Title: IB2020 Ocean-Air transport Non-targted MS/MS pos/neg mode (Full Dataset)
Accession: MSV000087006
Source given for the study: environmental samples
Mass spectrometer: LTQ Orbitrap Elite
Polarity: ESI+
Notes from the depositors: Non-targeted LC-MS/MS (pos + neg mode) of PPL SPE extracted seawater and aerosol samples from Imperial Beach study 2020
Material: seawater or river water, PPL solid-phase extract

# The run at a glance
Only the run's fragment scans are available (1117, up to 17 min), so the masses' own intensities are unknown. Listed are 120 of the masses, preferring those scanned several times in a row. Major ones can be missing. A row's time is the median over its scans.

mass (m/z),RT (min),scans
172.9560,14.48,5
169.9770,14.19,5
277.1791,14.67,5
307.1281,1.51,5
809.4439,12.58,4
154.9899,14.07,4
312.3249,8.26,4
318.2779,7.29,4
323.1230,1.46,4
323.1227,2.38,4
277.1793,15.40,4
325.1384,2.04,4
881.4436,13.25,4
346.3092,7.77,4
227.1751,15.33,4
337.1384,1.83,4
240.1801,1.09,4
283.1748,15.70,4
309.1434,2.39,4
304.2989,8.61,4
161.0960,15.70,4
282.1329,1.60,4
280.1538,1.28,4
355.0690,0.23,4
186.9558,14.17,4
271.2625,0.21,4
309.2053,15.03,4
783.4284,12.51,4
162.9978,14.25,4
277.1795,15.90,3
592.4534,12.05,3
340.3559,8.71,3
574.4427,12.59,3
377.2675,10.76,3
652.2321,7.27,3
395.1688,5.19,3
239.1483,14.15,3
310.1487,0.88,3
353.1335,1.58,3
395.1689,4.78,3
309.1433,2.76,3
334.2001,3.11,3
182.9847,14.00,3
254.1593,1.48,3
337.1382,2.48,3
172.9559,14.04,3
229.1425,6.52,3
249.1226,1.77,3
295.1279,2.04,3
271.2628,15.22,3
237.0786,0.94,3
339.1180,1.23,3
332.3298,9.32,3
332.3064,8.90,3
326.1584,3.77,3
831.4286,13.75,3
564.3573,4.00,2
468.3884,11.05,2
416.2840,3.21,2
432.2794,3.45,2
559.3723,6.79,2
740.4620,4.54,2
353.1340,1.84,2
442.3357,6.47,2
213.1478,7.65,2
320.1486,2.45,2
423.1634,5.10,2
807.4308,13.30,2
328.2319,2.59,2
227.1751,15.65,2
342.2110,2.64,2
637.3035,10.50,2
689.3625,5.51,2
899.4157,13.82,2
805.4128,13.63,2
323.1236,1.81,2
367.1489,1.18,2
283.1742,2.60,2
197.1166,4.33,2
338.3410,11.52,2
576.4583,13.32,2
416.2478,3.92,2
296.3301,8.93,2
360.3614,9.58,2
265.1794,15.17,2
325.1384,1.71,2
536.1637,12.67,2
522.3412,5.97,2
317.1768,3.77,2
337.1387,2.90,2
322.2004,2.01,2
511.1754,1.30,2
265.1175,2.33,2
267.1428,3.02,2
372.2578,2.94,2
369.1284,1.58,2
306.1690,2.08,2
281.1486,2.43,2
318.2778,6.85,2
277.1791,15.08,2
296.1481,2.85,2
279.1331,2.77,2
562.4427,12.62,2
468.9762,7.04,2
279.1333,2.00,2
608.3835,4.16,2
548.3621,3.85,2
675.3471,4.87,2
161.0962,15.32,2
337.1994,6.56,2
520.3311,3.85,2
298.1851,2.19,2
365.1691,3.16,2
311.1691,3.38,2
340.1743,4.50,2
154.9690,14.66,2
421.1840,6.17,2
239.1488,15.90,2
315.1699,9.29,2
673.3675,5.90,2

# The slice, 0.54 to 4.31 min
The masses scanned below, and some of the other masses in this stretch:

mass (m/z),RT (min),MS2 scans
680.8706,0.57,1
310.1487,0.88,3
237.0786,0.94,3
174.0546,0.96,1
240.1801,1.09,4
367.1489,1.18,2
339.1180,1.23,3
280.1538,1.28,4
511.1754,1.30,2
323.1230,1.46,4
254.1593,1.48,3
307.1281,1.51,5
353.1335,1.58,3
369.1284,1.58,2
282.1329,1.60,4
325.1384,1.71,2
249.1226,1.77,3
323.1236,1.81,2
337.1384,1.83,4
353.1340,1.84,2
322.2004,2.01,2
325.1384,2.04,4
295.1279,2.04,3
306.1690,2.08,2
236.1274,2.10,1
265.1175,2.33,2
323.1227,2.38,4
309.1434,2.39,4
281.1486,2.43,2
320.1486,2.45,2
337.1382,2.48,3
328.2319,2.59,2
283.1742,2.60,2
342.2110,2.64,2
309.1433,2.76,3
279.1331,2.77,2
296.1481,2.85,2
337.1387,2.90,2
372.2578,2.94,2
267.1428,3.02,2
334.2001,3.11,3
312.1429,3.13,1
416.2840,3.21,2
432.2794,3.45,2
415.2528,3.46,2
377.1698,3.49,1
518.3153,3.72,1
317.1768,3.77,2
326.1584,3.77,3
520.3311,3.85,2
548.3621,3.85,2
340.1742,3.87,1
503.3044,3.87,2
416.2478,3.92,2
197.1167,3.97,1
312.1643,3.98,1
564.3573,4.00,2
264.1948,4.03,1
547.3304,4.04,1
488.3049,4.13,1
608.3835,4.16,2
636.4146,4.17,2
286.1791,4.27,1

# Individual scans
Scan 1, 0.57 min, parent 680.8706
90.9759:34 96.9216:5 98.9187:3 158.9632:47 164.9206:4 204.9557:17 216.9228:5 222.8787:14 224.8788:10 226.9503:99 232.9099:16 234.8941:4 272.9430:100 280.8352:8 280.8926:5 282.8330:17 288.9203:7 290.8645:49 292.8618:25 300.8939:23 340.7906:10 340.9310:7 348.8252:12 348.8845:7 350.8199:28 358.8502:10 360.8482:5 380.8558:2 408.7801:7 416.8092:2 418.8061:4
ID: Likely inorganic or metal-containing ion. Estimated probability 0.65.

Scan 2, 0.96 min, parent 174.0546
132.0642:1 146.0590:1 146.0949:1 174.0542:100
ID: Likely formula C10H7NO2 ([M+H]+, ion C10H8NO2+). Estimated probability 0.91.
Ranked candidates for C10H7NO2 [M+H]+: 8-hydroxyisoquinoline-5-carbaldehyde, O=Cc1ccc(O)c2cnccc12 (10%); N-Phenylmaleimide, O=C1C=CC(=O)N1c1ccccc1 (4%); 2-quinolinecarboxylic acid, O=C(O)c1ccc2ccccc2n1 (4%); none of these (82%)
Peak formulas, by exact mass: 174.0542 = C10H8NO2+ (precursor); 146.0590 = C9H8NO+ loss of CO

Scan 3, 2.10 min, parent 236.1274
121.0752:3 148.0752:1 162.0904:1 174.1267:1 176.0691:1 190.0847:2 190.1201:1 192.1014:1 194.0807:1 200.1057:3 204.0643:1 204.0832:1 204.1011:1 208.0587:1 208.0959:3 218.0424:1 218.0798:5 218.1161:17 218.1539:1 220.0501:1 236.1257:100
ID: Composition C13H18NO3+; not identified further. Estimated probability 1.00.
Peak formulas, by exact mass: 236.1257 = C13H18NO3+ (precursor); 218.1161 = C13H16NO2+ loss of H2O; 208.0959 = C11H14NO3+ loss of C2H4; 204.1011 = C12H14NO2+ loss of CH4O; 200.1057 = C13H14NO+ loss of 2 H2O; 192.1014 = C11H14NO2+ loss of C2H4O; 190.0847 = C11H12NO2+ loss of C2H6O; 176.0691 = C10H10NO2+ loss of C3H8O; 174.1267 = C12H16N+ loss of CH2O3; 162.0904 = C10H12NO+ loss of C3H6O2

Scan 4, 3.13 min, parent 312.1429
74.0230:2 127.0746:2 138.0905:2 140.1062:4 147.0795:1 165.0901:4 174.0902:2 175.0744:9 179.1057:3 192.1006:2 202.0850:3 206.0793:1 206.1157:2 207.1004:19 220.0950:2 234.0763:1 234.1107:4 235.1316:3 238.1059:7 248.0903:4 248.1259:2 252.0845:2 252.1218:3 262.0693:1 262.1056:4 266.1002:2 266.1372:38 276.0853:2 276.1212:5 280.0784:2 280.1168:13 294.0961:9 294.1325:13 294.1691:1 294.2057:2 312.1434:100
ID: Likely formula C15H21NO6 ([M+H]+, ion C15H22NO6+). Estimated probability 0.90.
Ranked candidates for C15H21NO6 [M+H]+: Domoic acid, CC(=CC=CC(C)C(=O)O)C1CNC(C(=O)O)C1CC(=O)O (22%); none of these (78%)
Peak formulas, by exact mass: 312.1434 = C15H22NO6+ (precursor); 294.1325 = C15H20NO5+ loss of H2O; 280.1168 = C14H18NO5+ loss of CH4O; 276.1212 = C15H18NO4+ loss of 2 H2O; 266.1372 = C14H20NO4+ loss of CH2O2; 266.1002 = C13H16NO5+ loss of C2H6O; 262.1056 = C14H16NO4+; 252.1218 = C13H18NO4+ loss of C2H4O2; 252.0845 = C12H14NO5+ loss of C3H8O; 248.1259 = C14H18NO3+ loss of CH2O2 + H2O; 248.0903 = C13H14NO4+; 238.1059 = C12H16NO4+ loss of C3H6O2; 235.1316 = C14H19O3+ loss of CH3NO3; 234.1107 = C13H16NO3+ loss of C2H6O3; 220.0950 = C12H14NO3+ loss of C3H8O3; 207.1004 = C12H15O3+; 206.1157 = C12H16NO2+; 202.0850 = C12H12NO2+; 192.1006 = C11H14NO2+; 179.1057 = C11H15O2+; 175.0744 = C11H11O2+; 174.0902 = C11H12NO+; 165.0901 = C10H13O2+; 140.1062 = C8H14NO+; 138.0905 = C8H12NO+; 127.0746 = C7H11O2+; 74.0230 = C2H4NO2+

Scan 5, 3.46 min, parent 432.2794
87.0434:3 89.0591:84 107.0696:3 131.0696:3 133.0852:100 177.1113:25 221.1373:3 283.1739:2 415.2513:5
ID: Likely Nonaethylene glycol, OCCOCCOCCOCCOCCOCCOCCOCCOCCO (C18H38O10, [M+NH4]+). Estimated probability 0.88.
Ranked candidates for C18H38O10 [M+NH4]+: Nonaethylene glycol, OCCOCCOCCOCCOCCOCCOCCOCCOCCO (88%); none of these (12%)
Peak formulas, by exact mass: 415.2513 = C18H39O10+ loss of NH3; 177.1113 = C8H17O4+ from *CCOCCOCCOCCO; 133.0852 = C6H13O3+ from *CCOCCOCCO; 89.0591 = C4H9O2+ from *CCOCCO

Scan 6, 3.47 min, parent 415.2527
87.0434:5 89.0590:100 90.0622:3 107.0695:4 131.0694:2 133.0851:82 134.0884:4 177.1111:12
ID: Elutes with scan 5, and the two masses fit one molecule, C18H38O10, as [M+NH4]+ there and [M+H]+ here. Tentative: Nonaethylene glycol (C18H38O10, [M+H]+), C(COCCOCCO)OCCOCCOCCOCCOCCOCCO, or a close isomer. Compound class: Organooxygen compounds.
Peak formulas, by exact mass: 177.1111 = C8H17O4+; 133.0851 = C6H13O3+; 131.0694 = C6H11O3+; 107.0695 = C4H11O3+; 89.0590 = C4H9O2+; 87.0434 = C4H7O2+

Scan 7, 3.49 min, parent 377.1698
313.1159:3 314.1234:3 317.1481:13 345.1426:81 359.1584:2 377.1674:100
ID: Likely formula C19H24N2O6 ([M+H]+, ion C19H25N2O6+). Estimated probability 0.95.
Peak formulas, by exact mass: 377.1674 = C19H25N2O6+ (precursor); 345.1426 = C18H21N2O5+ loss of CH4O; 317.1481 = C17H21N2O4+ loss of C2H4O2

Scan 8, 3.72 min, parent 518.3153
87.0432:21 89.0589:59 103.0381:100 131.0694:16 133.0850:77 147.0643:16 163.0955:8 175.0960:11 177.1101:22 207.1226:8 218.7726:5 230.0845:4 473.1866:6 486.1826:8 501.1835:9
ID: Likely formula C22H44O12 ([M+NH4]+, ion C22H48NO12+). Estimated probability 0.92. Likely class: Carboxylic acids and derivatives.
Ranked candidates for C22H44O12 [M+NH4]+: CCOC(=O)COCCOCCOCCOCCOCCOCCOCCOCCOCCO (in silico) (20%); COC(=O)CCOCCOCCOCCOCCOCCOCCOCCOCCOCCO (3%); none of these (77%)
Peak formulas, by exact mass: 230.0845 = C6H16NO8+; 177.1101 = C8H17O4+; 175.0960 = C8H15O4+; 163.0955 = C7H15O4+; 147.0643 = C6H11O4+; 133.0850 = C6H13O3+; 131.0694 = C6H11O3+; 103.0381 = C4H7O3+; 89.0589 = C4H9O2+; 87.0432 = C4H7O2+

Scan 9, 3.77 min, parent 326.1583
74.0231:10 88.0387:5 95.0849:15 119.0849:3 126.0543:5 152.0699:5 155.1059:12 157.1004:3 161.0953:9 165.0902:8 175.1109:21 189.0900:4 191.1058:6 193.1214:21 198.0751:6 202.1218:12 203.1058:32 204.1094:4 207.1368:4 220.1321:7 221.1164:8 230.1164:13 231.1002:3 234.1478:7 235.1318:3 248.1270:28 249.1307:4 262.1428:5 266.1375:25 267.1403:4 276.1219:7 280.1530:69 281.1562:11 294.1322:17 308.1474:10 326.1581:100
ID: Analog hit: 3-Pyrrolidineacetic acid, 2-carboxy-4-[(1Z,3E,5R)-5-carboxy-1-methyl-1,3-hexadien-1-yl]-, (2S,3S,4S)- | CC(=CC=CC(C)C(=O)O)C1CNC(C(=O)O)C1CC(=O)O | [M+H]+ | delta +14.0157 | +CH2. Formula C16H23NO6, [M+H]+. The formula is firmer than the structure.
Peak formulas, by exact mass: 326.1581 = C16H24NO6+ (precursor); 308.1474 = C16H22NO5+ loss of H2O; 294.1322 = C15H20NO5+ loss of CH4O; 280.1530 = C15H22NO4+ loss of CH2O2; 276.1219 = C15H18NO4+; 266.1375 = C14H20NO4+ loss of C2H4O2; 262.1428 = C15H20NO3+ loss of CH2O2 + H2O; 248.1270 = C14H18NO3+ loss of C2H6O3; 235.1318 = C14H19O3+ loss of C2H5NO3; 234.1478 = C14H20NO2+ loss of C2H4O4; 231.1002 = C14H15O3+; 230.1164 = C14H16NO2+; 221.1164 = C13H17O3+; 220.1321 = C13H18NO2+; 207.1368 = C13H19O2+; 203.1058 = C13H15O2+; 202.1218 = C13H16NO+; 198.0751 = C9H12NO4+; 193.1214 = C12H17O2+; 191.1058 = C12H15O2+; 189.0900 = C12H13O2+; 175.1109 = C12H15O+; 165.0902 = C10H13O2+; 161.0953 = C11H13O+; 157.1004 = C12H13+; 155.1059 = C9H15O2+; 152.0699 = C8H10NO2+; 126.0543 = C6H8NO2+; 119.0849 = C9H11+; 95.0849 = C7H11+; 88.0387 = C3H6NO2+

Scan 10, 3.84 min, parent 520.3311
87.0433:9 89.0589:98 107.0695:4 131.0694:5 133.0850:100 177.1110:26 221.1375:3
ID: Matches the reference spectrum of undecaethylene glycol. Formula C22H46O12, ion [M+NH4]+, structure C(COCCOCCOCCOCCOCCOCCOCCO)OCCOCCOCCO.
Peak formulas, by exact mass: 221.1375 = C10H21O5+ from *CCOCCOCCOCCOCCO; 177.1110 = C8H17O4+ from *CCOCCOCCOCCO; 133.0850 = C6H13O3+ from *CCOCCOCCO; 131.0694 = C6H11O3+; 89.0589 = C4H9O2+ from *CCOCCO; 87.0433 = C4H7O2+

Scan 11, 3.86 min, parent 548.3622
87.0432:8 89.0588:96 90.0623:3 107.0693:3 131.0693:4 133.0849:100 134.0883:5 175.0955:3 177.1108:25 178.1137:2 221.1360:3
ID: Likely formula C24H50O12 ([M+NH4]+, ion C24H54NO12+). Estimated probability 0.95. Likely class: Organooxygen compounds.
Ranked candidates for C24H50O12 [M+NH4]+: CCOCCOCCOCCOCCOCCOCCOCCOCCOCCOCCOCCO (in silico) (13%); none of these (87%)
Peak formulas, by exact mass: 177.1108 = C8H17O4+; 133.0849 = C6H13O3+; 131.0693 = C6H11O3+; 89.0588 = C4H9O2+; 87.0432 = C4H7O2+

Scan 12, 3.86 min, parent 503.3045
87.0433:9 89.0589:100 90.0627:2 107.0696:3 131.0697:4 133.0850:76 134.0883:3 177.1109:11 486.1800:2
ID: Comes out with scan 10, and the two masses fit one molecule, C22H46O12, as [M+NH4]+ there and [M+H]+ here. [M+H]+, C22H46O12, OCCOCCOCCOCCOCCOCCOCCOCCOCCOCCOCCO, undecaethylene glycol [level 2]. (Organic oxygen compounds / Organooxygen compounds).
Peak formulas, by exact mass: 177.1109 = C8H17O4+ from *CCOCCOCCOCCO; 133.0850 = C6H13O3+ from *CCOCCOCCO; 131.0697 = C6H11O3+; 107.0696 = C4H11O3+ from *OCCOCCO; 89.0589 = C4H9O2+ from *CCOCCO; 87.0433 = C4H7O2+

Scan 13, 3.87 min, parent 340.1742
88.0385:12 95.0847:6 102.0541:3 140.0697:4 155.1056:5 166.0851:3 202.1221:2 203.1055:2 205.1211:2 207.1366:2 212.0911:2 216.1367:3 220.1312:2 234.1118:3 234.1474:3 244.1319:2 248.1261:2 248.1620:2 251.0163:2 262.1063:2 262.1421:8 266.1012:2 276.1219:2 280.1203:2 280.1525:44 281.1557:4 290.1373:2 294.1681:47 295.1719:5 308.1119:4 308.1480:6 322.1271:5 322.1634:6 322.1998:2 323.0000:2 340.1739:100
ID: Likely formula C17H25NO6 ([M+H]+, ion C17H26NO6+). Estimated probability 0.87.
Peak formulas, by exact mass: 340.1739 = C17H26NO6+ (precursor); 322.1634 = C17H24NO5+ loss of H2O; 308.1480 = C16H22NO5+ loss of CH4O; 294.1681 = C16H24NO4+ loss of CH2O2; 290.1373 = C16H20NO4+; 280.1525 = C15H22NO4+ loss of C2H4O2; 266.1012 = C13H16NO5+ loss of C4H10O; 262.1421 = C15H20NO3+ loss of C2H6O3; 262.1063 = C14H16NO4+; 248.1261 = C14H18NO3+ loss of C3H8O3; 244.1319 = C15H18NO2+; 234.1474 = C14H20NO2+; 234.1118 = C13H16NO3+; 220.1312 = C13H18NO2+; 216.1367 = C14H18NO+; 207.1366 = C13H19O2+; 205.1211 = C13H17O2+; 203.1055 = C13H15O2+; 202.1221 = C13H16NO+; 166.0851 = C9H12NO2+; 155.1056 = C9H15O2+; 140.0697 = C7H10NO2+; 102.0541 = C4H8NO2+; 95.0847 = C7H11+; 88.0385 = C3H6NO2+

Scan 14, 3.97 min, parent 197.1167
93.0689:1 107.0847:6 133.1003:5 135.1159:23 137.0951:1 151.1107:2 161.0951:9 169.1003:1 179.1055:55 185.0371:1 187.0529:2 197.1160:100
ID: [M+H]+ of Loliolide (C11H16O3); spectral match. CC1(C)CC(O)CC2(C)OC(=O)C=C12.
Peak formulas, by exact mass: 197.1160 = C11H17O3+ (precursor); 179.1055 = C11H15O2+ loss of H2O; 161.0951 = C11H13O+ loss of 2 H2O; 151.1107 = C10H15O+ loss of CH2O2; 137.0951 = C9H13O+ loss of C2H4O2; 135.1159 = C10H15+ loss of CH2O3; 133.1003 = C10H13+ loss of CH2O2 + H2O; 107.0847 = C8H11+ loss of C3H6O3; 93.0689 = C7H9+

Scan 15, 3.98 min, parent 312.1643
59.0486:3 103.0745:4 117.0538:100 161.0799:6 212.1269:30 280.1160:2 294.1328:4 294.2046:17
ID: Composition C12H26NO8+; not identified further. Estimated probability 0.99.
Peak formulas, by exact mass: 212.1269 = C11H18NO3+; 161.0799 = C7H13O4+; 117.0538 = C5H9O3+

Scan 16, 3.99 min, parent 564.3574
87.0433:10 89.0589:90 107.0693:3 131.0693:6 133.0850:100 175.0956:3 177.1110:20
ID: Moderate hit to dodecaethylene glycol, O(CCOCCO)CCOCCOCCOCCOCCOCCOCCOCCOCCOCCO; C24H50O13 as [M+NH4]+. The formula is firmer than the structure. Belongs to Organic oxygen compounds / Organooxygen compounds.
Peak formulas, by exact mass: 177.1110 = C8H17O4+; 175.0956 = C8H15O4+; 133.0850 = C6H13O3+; 131.0693 = C6H11O3+; 89.0589 = C4H9O2+; 87.0433 = C4H7O2+

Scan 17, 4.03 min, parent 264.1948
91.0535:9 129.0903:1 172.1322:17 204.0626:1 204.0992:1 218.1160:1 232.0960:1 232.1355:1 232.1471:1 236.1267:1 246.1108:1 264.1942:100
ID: Likely formula C16H26NO2 ([M]+, ion C16H26NO2+). Estimated probability 0.91.
Ranked candidates: COC(=O)CCCCC[N+](C)(C)Cc1ccccc1 as [M]+ (in silico) (21%); methyl 6-[benzyl(ethyl)amino]hexanoate, CCN(CCCCCC(=O)OC)Cc1ccccc1 as [M+H]+ (9%); none of these (70%)
Peak formulas, by exact mass: 264.1942 = C16H26NO2+ (precursor); 172.1322 = C9H18NO2+ loss of C7H8; 129.0903 = C7H13O2+; 91.0535 = C7H7+

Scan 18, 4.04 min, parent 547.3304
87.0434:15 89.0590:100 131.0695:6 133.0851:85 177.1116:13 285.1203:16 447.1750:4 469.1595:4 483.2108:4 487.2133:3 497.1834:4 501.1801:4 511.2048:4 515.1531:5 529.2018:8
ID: Appears at about the same time as scan 16, and together they fit one molecule, C24H50O13, as [M+NH4]+ there and [M+H]+ here. Likely dodecaethylene glycol, OCCOCCOCCOCCOCCOCCOCCOCCOCCOCCOCCOCCO (C24H50O13, [M+H]+). Estimated probability 0.82. Likely class: Organooxygen compounds.
Ranked candidates for C24H50O13 [M+H]+: dodecaethylene glycol, OCCOCCOCCOCCOCCOCCOCCOCCOCCOCCOCCOCCO (82%); none of these (18%)
Peak formulas, by exact mass: 177.1116 = C8H17O4+ from *CCOCCOCCOCCO; 133.0851 = C6H13O3+ from *CCOCCOCCO; 131.0695 = C6H11O3+; 89.0590 = C4H9O2+ from *CCOCCO; 87.0434 = C4H7O2+

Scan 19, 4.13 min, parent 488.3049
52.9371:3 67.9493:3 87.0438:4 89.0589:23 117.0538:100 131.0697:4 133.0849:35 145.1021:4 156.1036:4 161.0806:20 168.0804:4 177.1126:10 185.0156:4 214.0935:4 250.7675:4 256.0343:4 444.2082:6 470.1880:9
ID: Likely formula C21H42O11 ([M+NH4]+, ion C21H46NO11+). Estimated probability 0.97. Likely class: Carboxylic acids and derivatives.
Ranked candidates for C21H42O11 [M+NH4]+: CCOCCOCCOCCOCCOCCOCCOCCOCCOCC(=O)OC (40%); CCOC(=O)CCOCCOCCOCCOCCOCCOCCOCCOCCO (25%); none of these (35%)
Peak formulas, by exact mass: 168.0804 = C12H10N+; 161.0806 = C7H13O4+; 133.0849 = C6H13O3+; 117.0538 = C5H9O3+; 89.0589 = C4H9O2+

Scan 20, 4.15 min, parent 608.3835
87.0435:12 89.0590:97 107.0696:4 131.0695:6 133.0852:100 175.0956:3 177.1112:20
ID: Level 3: C26H54O14 | [M+NH4]+ | HO-PEG13-OH or isomer | OCCOCCOCCOCCOCCOCCOCCOCCOCCOCCOCCOCCOCCO.
Peak formulas, by exact mass: 177.1112 = C8H17O4+; 133.0852 = C6H13O3+; 89.0590 = C4H9O2+; 87.0435 = C4H7O2+

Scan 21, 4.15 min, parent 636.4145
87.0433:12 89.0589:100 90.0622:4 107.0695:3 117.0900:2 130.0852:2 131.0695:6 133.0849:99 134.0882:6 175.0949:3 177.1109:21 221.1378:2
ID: Likely formula C28H58O14 ([M+NH4]+, ion C28H62NO14+). Estimated probability 0.94.
Ranked candidates for C28H58O14 [M+NH4]+: CCOCCOCCOCCOCCOCCOCCOCCOCCOCCOCCOCCOCCOCCO (19%); OCCOCCOCCOCCOCCOCCOCCCCOCCOCCOCCOCCOCCOCCO (in silico) (13%); none of these (68%)
Peak formulas, by exact mass: 177.1109 = C8H17O4+; 133.0849 = C6H13O3+; 131.0695 = C6H11O3+; 89.0589 = C4H9O2+; 87.0433 = C4H7O2+

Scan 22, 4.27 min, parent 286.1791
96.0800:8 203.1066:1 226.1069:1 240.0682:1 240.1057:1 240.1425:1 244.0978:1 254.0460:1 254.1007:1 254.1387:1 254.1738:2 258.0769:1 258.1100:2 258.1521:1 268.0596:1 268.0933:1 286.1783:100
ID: Best ion formula, uncertain: C18H24NO2+. Estimated probability 0.73.
Peak formulas, by exact mass: 286.1783 = C18H24NO2+ (precursor); 96.0800 = C6H10N+

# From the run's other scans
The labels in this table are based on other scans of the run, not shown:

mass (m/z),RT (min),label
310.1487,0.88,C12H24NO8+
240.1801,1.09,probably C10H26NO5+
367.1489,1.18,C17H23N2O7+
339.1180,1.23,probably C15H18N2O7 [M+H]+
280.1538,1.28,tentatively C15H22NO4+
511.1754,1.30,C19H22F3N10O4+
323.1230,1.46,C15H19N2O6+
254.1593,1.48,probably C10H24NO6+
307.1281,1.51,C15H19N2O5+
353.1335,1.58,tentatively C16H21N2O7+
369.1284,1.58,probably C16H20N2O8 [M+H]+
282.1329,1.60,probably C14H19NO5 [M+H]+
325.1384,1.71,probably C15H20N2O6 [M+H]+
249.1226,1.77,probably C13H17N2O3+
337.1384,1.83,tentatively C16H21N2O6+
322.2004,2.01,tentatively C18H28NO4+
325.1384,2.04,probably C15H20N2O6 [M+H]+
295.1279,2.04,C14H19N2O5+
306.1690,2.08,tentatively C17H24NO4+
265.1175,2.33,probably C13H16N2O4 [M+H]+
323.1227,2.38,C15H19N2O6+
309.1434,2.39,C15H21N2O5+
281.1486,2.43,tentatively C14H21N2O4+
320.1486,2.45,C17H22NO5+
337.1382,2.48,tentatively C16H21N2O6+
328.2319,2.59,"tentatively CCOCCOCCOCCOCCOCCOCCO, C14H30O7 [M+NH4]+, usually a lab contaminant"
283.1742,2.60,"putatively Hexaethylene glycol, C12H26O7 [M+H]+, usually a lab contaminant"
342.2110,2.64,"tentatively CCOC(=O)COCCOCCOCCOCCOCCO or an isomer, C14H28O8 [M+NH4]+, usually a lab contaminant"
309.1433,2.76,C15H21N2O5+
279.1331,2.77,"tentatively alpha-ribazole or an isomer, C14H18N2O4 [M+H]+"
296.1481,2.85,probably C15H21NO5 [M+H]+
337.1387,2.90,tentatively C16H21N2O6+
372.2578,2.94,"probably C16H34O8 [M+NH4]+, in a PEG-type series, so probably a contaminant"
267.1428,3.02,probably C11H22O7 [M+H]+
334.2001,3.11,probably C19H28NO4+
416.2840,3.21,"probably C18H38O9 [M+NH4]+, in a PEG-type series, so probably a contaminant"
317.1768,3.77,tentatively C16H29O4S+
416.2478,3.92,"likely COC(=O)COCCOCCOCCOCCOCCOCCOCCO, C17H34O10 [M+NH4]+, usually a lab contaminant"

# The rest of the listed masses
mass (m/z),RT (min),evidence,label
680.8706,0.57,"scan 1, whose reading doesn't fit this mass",not assigned
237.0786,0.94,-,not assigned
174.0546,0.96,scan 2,probably C10H7NO2 [M+H]+
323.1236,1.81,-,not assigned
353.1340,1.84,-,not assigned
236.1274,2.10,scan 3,C13H18NO3+
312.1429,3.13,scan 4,probably C15H21NO6 [M+H]+
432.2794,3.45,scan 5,"likely Nonaethylene glycol, C18H38O10 [M+NH4]+, usually a lab contaminant"
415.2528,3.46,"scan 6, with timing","probably [M+H]+ of the molecule that gives 432.2794 (likely Nonaethylene glycol), usually a lab contaminant"
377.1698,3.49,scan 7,probably C19H24N2O6 [M+H]+
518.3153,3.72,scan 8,"probably C22H44O12 [M+NH4]+, in a PEG-type series, so probably a contaminant"
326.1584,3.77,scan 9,probably C16H23NO6 [M+H]+
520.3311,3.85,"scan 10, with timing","probably [M+NH4]+ of the molecule that gives 503.3044 (putatively undecaethylene glycol), usually a lab contaminant"
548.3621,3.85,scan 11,"probably C24H50O12 [M+NH4]+, in a PEG-type series, so probably a contaminant"
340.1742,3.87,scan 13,probably C17H25NO6 [M+H]+
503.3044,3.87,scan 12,"putatively undecaethylene glycol, C22H46O12 [M+H]+, usually a lab contaminant"
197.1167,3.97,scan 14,"putatively Loliolide, C11H16O3 [M+H]+"
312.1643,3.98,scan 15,C12H26NO8+
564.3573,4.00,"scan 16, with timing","probably [M+NH4]+ of the molecule that gives 547.3304 (likely dodecaethylene glycol), usually a lab contaminant"
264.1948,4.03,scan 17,probably C16H26NO2 [M]+
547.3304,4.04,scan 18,"likely dodecaethylene glycol, C24H50O13 [M+H]+, usually a lab contaminant"
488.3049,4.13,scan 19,probably C21H42O11 [M+NH4]+
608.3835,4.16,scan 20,"tentatively HO-PEG13-OH or an isomer, C26H54O14 [M+NH4]+, usually a lab contaminant"
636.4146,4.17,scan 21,"probably C28H58O14 [M+NH4]+, in a PEG-type series, so probably a contaminant"
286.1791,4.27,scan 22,tentatively C18H24NO2+

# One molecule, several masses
- At 3.45 min, 2 masses probably come from one molecule, likely Nonaethylene glycol (C18H38O10), usually a lab contaminant: 432.2794 [M+NH4]+ and 415.2528 [M+H]+.
- At 3.87 min, 2 masses probably come from one molecule, putatively undecaethylene glycol (C22H46O12), usually a lab contaminant: 503.3044 [M+H]+ and 520.3311 [M+NH4]+.
- At 4.04 min, 2 masses probably come from one molecule, likely dodecaethylene glycol (C24H50O13), usually a lab contaminant: 547.3304 [M+H]+ and 564.3573 [M+NH4]+.